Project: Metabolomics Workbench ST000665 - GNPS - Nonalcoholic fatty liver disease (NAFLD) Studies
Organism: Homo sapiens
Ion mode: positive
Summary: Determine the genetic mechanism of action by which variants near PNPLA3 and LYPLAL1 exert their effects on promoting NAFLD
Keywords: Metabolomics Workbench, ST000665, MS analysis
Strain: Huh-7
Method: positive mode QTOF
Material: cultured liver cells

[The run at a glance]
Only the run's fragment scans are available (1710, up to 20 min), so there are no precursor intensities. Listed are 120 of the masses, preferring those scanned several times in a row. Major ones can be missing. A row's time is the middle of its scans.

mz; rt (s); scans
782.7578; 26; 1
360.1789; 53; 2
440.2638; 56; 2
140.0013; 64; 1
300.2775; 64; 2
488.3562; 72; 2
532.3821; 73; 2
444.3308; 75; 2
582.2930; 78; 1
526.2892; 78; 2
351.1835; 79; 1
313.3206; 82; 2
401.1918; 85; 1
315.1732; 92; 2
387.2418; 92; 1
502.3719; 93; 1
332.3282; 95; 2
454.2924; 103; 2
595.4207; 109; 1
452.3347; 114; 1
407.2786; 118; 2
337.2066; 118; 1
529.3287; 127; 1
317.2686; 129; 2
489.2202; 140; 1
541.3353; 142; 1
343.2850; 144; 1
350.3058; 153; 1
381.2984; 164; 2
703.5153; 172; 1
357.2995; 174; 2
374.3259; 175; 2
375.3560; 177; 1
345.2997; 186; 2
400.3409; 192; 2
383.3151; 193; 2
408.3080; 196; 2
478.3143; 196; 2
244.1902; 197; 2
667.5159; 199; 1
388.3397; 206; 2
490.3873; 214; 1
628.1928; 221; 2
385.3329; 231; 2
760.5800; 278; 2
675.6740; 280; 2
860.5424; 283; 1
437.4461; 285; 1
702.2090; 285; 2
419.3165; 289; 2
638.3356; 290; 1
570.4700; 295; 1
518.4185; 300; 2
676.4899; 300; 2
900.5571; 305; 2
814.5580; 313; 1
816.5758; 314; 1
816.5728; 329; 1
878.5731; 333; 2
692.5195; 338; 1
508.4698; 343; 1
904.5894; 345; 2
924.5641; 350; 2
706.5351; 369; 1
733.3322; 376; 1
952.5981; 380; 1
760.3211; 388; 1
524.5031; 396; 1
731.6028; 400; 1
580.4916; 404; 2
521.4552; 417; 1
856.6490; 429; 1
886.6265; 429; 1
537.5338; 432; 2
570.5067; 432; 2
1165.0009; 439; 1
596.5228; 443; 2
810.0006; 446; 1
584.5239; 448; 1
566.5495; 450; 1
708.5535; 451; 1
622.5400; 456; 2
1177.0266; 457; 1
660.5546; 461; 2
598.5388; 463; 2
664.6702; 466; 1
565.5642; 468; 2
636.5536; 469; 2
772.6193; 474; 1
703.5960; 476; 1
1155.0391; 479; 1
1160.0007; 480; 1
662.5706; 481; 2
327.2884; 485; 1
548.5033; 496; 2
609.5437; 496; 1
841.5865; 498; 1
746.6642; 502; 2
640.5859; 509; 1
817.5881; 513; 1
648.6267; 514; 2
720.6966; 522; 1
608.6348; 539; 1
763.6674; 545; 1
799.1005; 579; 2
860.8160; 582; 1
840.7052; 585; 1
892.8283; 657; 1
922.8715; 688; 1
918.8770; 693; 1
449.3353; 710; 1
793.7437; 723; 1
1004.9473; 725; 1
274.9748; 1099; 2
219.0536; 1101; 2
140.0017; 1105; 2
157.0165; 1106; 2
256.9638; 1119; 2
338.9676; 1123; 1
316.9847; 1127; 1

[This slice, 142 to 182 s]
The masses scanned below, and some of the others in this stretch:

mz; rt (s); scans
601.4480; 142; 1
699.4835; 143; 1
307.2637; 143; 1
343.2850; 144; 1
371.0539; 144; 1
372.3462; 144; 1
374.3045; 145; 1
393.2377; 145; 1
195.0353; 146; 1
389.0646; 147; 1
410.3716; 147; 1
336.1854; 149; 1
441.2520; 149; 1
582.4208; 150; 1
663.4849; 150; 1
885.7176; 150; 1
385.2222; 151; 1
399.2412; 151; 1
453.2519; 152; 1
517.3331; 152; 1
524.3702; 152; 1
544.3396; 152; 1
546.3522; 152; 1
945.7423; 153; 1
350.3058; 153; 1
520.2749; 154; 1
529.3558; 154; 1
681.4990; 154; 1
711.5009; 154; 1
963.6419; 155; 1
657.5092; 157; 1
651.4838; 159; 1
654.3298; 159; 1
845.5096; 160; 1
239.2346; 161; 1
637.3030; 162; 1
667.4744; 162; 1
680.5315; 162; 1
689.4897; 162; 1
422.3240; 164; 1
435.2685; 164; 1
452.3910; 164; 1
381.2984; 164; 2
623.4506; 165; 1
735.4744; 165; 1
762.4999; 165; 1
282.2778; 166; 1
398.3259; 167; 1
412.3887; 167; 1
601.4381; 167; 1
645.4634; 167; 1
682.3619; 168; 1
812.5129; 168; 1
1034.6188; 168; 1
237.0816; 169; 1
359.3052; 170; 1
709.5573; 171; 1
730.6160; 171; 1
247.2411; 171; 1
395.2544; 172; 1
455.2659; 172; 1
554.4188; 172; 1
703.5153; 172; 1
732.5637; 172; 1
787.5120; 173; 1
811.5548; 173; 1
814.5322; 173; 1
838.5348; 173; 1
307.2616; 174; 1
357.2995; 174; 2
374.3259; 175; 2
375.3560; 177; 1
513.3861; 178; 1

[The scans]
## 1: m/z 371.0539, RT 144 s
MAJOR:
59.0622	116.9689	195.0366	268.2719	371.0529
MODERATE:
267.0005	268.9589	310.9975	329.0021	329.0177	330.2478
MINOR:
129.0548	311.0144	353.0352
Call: Reads as metal adduct ion. A better scan would help confirm this.

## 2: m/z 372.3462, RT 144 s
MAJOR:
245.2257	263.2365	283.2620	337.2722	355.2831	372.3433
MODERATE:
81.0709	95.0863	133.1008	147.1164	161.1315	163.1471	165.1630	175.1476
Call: Low-mass fragments fit 147.1164 C11H15+, 133.1008 C10H13+, 95.0863 C7H11+, 81.0709 C6H9+.

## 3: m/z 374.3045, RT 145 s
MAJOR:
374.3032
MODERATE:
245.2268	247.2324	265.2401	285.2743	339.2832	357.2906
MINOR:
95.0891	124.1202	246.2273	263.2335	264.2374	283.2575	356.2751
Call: Not annotated.

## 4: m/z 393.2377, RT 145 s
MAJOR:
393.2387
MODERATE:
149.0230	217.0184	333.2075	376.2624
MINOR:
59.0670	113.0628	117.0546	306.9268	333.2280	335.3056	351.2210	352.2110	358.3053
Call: Tentative composition C21H38KO4+. This ion alone may not settle the call.

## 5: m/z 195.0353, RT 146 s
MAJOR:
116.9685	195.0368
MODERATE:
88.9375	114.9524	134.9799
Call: Reads as inorganic or metal-containing ion.

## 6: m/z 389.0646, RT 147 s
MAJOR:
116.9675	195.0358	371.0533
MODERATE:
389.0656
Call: Possibly a dimer of the ion at 195.0358.

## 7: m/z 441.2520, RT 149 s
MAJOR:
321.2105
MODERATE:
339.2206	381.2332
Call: Ranked ion formulas (unconfirmed): C20H43O6P2+, score 0.45; C21H37N4O4S+, score 0.11. Neutral losses: C2H4O2 to 381.2332.

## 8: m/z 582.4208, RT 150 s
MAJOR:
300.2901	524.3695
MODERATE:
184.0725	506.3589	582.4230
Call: No confident match or formula.

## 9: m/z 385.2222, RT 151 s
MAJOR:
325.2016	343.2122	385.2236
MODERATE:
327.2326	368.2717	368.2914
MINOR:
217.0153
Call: Ranked ion formulas (unconfirmed): C21H29N4O3+, score 0.14. Neutral losses: C2H2O to 343.2122, C2H4O2 to 325.2016.

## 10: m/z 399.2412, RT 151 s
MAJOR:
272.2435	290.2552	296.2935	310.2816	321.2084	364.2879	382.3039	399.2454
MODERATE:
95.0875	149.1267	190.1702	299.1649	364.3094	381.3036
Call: Unassigned.

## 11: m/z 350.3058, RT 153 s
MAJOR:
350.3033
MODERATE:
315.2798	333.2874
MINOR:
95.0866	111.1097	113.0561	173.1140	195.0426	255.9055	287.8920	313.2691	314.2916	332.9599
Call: Tentative composition C22H40NO2+. A better scan would help confirm this.

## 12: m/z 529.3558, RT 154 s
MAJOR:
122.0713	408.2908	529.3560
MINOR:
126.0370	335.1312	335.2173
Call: Ion C30H49N4O2S+, likely [M]+ of C30H49N4O2S; structure open. Class: Diazines.
Peaks: 529.3560 = precursor; 335.2173 = C19H31N2OS+; 126.0370 = C6H8NS+; 122.0713 = C6H8N3+
Possible structures for C30H49N4O2S [M]+ (probability): 14% CCCCCCCCC=CCCCCCCCC(=O)OCCc1sc[n+](Cc2cnc(C)nc2N)c1C (in silico); 86% none of these

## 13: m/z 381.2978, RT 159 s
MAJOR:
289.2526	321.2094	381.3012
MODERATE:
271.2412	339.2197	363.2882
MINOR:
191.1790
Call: Tentative composition C23H41O4+. Some main peaks are unassigned, so the spectrum may be mixed.

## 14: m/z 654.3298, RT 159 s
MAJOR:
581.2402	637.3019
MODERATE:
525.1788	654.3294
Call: Tentatively CC(C)(C)c1ccc(OP2(=O)OCC3(CO2)COP(=O)(Oc2ccc(C(C)(C)C)cc2C(C)(C)C)OC3)c(C(C)(C)C)c1 (C33H50O8P2, [M+NH4]+).
Peaks: 654.3294 = precursor; 637.3019 = C33H51O8P2+ (loss of NH3); 581.2402 = C29H43O8P2+ (loss of C4H11N); 525.1788 = C25H35O8P2+
Possible structures for C33H50O8P2 [M+NH4]+ (probability): 63% CC(C)(C)c1ccc(OP2(=O)OCC3(CO2)COP(=O)(Oc2ccc(C(C)(C)C)cc2C(C)(C)C)OC3)c(C(C)(C)C)c1; 37% none of these

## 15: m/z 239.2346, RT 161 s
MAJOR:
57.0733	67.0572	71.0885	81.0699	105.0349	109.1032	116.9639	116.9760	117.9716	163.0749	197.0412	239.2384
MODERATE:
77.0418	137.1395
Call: No annotation.

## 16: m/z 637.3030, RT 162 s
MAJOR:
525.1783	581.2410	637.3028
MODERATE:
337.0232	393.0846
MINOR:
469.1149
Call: Comes out with scan 14, and the two masses fit one molecule, C33H50O8P2, as [M+NH4]+ there and [M+H]+ here. So this ion is probably C33H51O8P2+.
Peaks: 637.3028 = precursor; 581.2410 = C29H43O8P2+ (loss of C4H8); 525.1783 = C25H35O8P2+; 469.1149 = C21H27O8P2+; 393.0846 = C15H23O8P2+; 337.0232 = C11H15O8P2+

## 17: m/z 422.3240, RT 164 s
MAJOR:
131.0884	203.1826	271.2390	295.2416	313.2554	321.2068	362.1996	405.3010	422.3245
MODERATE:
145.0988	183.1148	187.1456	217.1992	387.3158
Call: Tentative composition C25H44NO4+.

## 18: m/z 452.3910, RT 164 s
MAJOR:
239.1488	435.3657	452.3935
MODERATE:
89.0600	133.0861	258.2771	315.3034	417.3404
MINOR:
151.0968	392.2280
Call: [M+NH4]+ of C24H50O6; a weak lead is CCCCCCCCCCCCCCOCCOCCOCCOCCOCCO or something close to it. Class: Organooxygen compounds.
Peaks: 452.3935 = precursor; 435.3657 = C24H51O6+ (loss of NH3); 239.1488 = C10H23O6+; 151.0968 = C6H15O4+

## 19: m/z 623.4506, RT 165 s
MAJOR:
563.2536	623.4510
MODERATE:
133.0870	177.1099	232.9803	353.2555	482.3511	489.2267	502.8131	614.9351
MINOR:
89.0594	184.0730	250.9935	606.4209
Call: Tentative composition C36H63O8+.

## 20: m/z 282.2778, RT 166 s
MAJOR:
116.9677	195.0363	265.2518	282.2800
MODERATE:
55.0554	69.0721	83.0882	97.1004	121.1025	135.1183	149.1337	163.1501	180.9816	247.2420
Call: Tentative composition C18H36NO+. A better scan would help confirm this.

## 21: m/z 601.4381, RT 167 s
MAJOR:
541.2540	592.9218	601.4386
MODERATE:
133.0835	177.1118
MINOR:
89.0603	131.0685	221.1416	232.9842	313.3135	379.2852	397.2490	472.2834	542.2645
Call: Low-mass fragments fit 89.0603 C4H9O2+.

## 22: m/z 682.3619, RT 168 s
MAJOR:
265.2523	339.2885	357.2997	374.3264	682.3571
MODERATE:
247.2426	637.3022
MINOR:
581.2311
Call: Ranked ion formulas (unconfirmed): C31H56NO15+, score 0.41.

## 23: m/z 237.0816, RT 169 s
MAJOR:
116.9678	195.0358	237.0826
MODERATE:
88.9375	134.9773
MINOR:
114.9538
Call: Reads as inorganic or metal-containing ion.

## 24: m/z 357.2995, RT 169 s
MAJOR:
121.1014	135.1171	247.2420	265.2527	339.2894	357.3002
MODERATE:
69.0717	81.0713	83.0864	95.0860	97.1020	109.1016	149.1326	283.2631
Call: C21H40O4, seen as [M+H]+: MG 18:1. Compound class: monoacylglycerol.
Peaks: 357.3002 = precursor; 339.2894 = C21H39O3+ (loss of H2O); 283.2631 = C18H35O2+ (loss of C3H6O2); 265.2527 = C18H33O+ (loss of C3H8O3); 247.2420 = C18H31+; 149.1326 = C11H17+; 135.1171 = C10H15+; 121.1014 = C9H13+; 109.1016 = C8H13+; 97.1020 = C7H13+; 95.0860 = C7H11+; 83.0864 = C6H11+

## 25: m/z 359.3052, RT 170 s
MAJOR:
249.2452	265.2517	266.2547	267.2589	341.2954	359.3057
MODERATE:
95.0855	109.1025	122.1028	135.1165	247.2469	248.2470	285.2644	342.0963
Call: Tentative composition C21H41O4+. What was isolated is the M+2 isotope of that ion.

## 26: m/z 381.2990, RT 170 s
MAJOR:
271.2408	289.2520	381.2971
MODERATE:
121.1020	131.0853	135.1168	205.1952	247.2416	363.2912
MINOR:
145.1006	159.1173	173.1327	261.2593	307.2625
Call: Tentative composition C23H41O4+.
Peaks: 381.2971 = precursor; 363.2912 = C23H39O3+ (loss of H2O); 307.2625 = C20H35O2+ (loss of C3H6O2); 289.2520 = C20H33O+ (loss of C3H8O3); 271.2408 = C20H31+; 261.2593 = C19H33+; 247.2416 = C18H31+; 205.1952 = C15H25+; 173.1327 = C13H17+; 159.1173 = C12H15+; 145.1006 = C11H13+; 135.1168 = C10H15+; 131.0853 = C10H11+; 121.1020 = C9H13+

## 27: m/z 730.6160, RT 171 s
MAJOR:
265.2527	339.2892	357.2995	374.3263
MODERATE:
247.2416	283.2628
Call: Appears at about the same time as scan 24, and the two masses fit one molecule, C21H40O4, as [M+H]+ there and [2M+NH4]+ here. Probably MG 18:1, C21H40O4, as [2M+NH4]+. This ion alone may not settle the call.
Peaks: 374.3263 = C21H44NO4+; 357.2995 = C21H41O4+; 339.2892 = C21H39O3+; 283.2628 = C18H35O2+; 265.2527 = C18H33O+; 247.2416 = C18H31+

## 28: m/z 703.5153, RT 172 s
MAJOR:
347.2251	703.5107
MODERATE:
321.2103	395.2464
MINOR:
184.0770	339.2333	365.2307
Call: Ranked ion formulas (unconfirmed): C41H72N2O5P+, score 0.09.

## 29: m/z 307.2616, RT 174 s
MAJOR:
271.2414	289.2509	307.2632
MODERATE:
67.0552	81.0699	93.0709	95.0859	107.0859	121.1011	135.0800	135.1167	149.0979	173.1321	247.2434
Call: Composition C20H35O2+; not identified further.
Peaks: 307.2632 = precursor; 289.2509 = C20H33O+ (loss of H2O); 271.2414 = C20H31+ (loss of 2 H2O); 247.2434 = C18H31+ (loss of C2H4O2); 135.1167 = C10H15+; 135.0800 = C9H11O+; 121.1011 = C9H13+; 107.0859 = C8H11+; 95.0859 = C7H11+; 93.0709 = C7H9+; 81.0699 = C6H9+; 67.0552 = C5H7+

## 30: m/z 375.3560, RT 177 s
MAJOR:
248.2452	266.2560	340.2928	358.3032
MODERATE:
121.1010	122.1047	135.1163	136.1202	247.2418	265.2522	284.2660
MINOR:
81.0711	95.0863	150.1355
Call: Low-mass fragments fit 135.1163 C10H15+, 121.1010 C9H13+.

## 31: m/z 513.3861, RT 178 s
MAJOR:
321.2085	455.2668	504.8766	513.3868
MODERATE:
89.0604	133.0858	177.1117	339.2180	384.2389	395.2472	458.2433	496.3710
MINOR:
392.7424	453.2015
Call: Low-mass fragments fit 89.0604 C4H9O2+.

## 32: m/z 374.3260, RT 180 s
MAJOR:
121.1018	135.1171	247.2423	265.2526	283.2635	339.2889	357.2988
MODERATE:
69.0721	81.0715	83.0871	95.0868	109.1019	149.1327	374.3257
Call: Elutes with scan 24, and together they fit one molecule, C21H40O4, as [M+H]+ there and [M+NH4]+ here. [M+NH4]+ of MG 18:1, C21H40O4.
Peaks: 374.3257 = precursor; 357.2988 = C21H41O4+ (loss of NH3); 339.2889 = C21H39O3+ (loss of H2O + NH3); 283.2635 = C18H35O2+ (loss of C3H9NO2); 265.2526 = C18H33O+; 247.2423 = C18H31+; 149.1327 = C11H17+; 135.1171 = C10H15+; 121.1018 = C9H13+; 109.1019 = C8H13+

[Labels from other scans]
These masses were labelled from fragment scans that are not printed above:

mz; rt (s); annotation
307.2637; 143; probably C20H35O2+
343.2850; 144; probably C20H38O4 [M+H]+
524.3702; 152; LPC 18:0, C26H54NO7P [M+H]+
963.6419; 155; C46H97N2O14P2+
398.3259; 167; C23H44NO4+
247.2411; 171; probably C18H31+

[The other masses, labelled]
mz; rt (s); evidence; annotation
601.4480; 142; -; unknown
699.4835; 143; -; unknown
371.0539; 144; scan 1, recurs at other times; probably a metal adduct ion (perhaps background, or a peak's tail)
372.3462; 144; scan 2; unknown
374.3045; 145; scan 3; unknown
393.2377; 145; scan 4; tentatively C21H38KO4+
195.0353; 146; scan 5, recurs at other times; probably an inorganic or metal-containing ion (perhaps background, or a peak's tail)
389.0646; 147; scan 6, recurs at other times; unknown (perhaps background, or a peak's tail)
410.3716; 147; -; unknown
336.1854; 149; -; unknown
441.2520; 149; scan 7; unknown
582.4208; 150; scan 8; unknown
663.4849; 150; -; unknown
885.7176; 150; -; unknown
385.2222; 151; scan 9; unknown
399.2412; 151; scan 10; unknown
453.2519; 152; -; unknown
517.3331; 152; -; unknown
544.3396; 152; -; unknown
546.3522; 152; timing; probably [M+Na]+ of the molecule that gives 524.3702 (LPC 18:0)
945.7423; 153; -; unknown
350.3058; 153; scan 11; tentatively C22H40NO2+
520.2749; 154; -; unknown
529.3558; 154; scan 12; probably C30H49N4O2S [M]+
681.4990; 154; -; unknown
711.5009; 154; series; likely an ethoxylated polymer, in a series with steps of C2H4O
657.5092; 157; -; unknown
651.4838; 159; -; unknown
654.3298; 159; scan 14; tentatively CC(C)(C)c1ccc(OP2(=O)OCC3(CO2)COP(=O)(Oc2ccc(C(C)(C)C)cc2C(C)(C)C)OC3)c(C(C)(C)C)c1, C33H50O8P2 [M+NH4]+, usually a lab contaminant
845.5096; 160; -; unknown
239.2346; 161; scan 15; unknown
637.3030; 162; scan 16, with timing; probably [M+H]+ of the molecule that gives 654.3298 (C33H50O8P2), usually a lab contaminant
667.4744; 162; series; likely an ethoxylated polymer, in a series with steps of C2H4O
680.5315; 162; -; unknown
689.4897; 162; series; likely an ethoxylated polymer, in a series with steps of C2H4O
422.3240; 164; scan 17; tentatively C25H44NO4+
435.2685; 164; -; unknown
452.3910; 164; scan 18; tentatively CCCCCCCCCCCCCCOCCOCCOCCOCCOCCO or an isomer, C24H50O6 [M+NH4]+, usually a lab contaminant
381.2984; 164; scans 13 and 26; tentatively C23H41O4+ (the spectrum may be mixed)
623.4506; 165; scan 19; tentatively C36H63O8+, in a PEG-type series, so probably a contaminant
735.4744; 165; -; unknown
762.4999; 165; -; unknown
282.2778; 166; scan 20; tentatively C18H36NO+
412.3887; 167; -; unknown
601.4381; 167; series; likely an ethoxylated polymer, in a series with steps of C2H4O
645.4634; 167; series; likely an ethoxylated polymer, in a series with steps of C2H4O
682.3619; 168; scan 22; unknown
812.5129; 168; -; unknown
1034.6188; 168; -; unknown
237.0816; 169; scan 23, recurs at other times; probably an inorganic or metal-containing ion (perhaps background, or a peak's tail)
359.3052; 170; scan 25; perhaps an isotope peak of C21H41O4+
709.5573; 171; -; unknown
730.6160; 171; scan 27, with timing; probably [2M+NH4]+ of the molecule that gives 357.2995 (putatively MG 18:1)
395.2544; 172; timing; probably [M+K]+ of the molecule that gives 357.2995 (putatively MG 18:1)
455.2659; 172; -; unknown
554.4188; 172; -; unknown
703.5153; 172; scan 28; unknown
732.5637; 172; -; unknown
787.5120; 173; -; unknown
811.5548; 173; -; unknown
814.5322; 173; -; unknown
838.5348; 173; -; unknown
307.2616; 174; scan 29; C20H35O2+
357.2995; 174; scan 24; putatively MG 18:1, C21H40O4 [M+H]+
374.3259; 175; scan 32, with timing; probably [M+NH4]+ of the molecule that gives 357.2995 (putatively MG 18:1)
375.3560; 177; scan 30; unknown
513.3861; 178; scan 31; unknown

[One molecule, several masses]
- At 152 s, 2 masses probably come from one molecule, LPC 18:0 (C26H54NO7P): 524.3702 [M+H]+ and 546.3522 [M+Na]+.
- At 159 s, 2 masses probably come from one molecule, tentatively CC(C)(C)c1ccc(OP2(=O)OCC3(CO2)COP(=O)(Oc2ccc(C(C)(C)C)cc2C(C)(C)C)OC3)c(C(C)(C)C)c1 (C33H50O8P2), usually a lab contaminant: 654.3298 [M+NH4]+ and 637.3030 [M+H]+.
- At 174 s, 4 masses probably come from one molecule, putatively MG 18:1 (C21H40O4): 357.2995 [M+H]+, 374.3259 [M+NH4]+, 395.2544 [M+K]+ and 730.6160 [2M+NH4]+.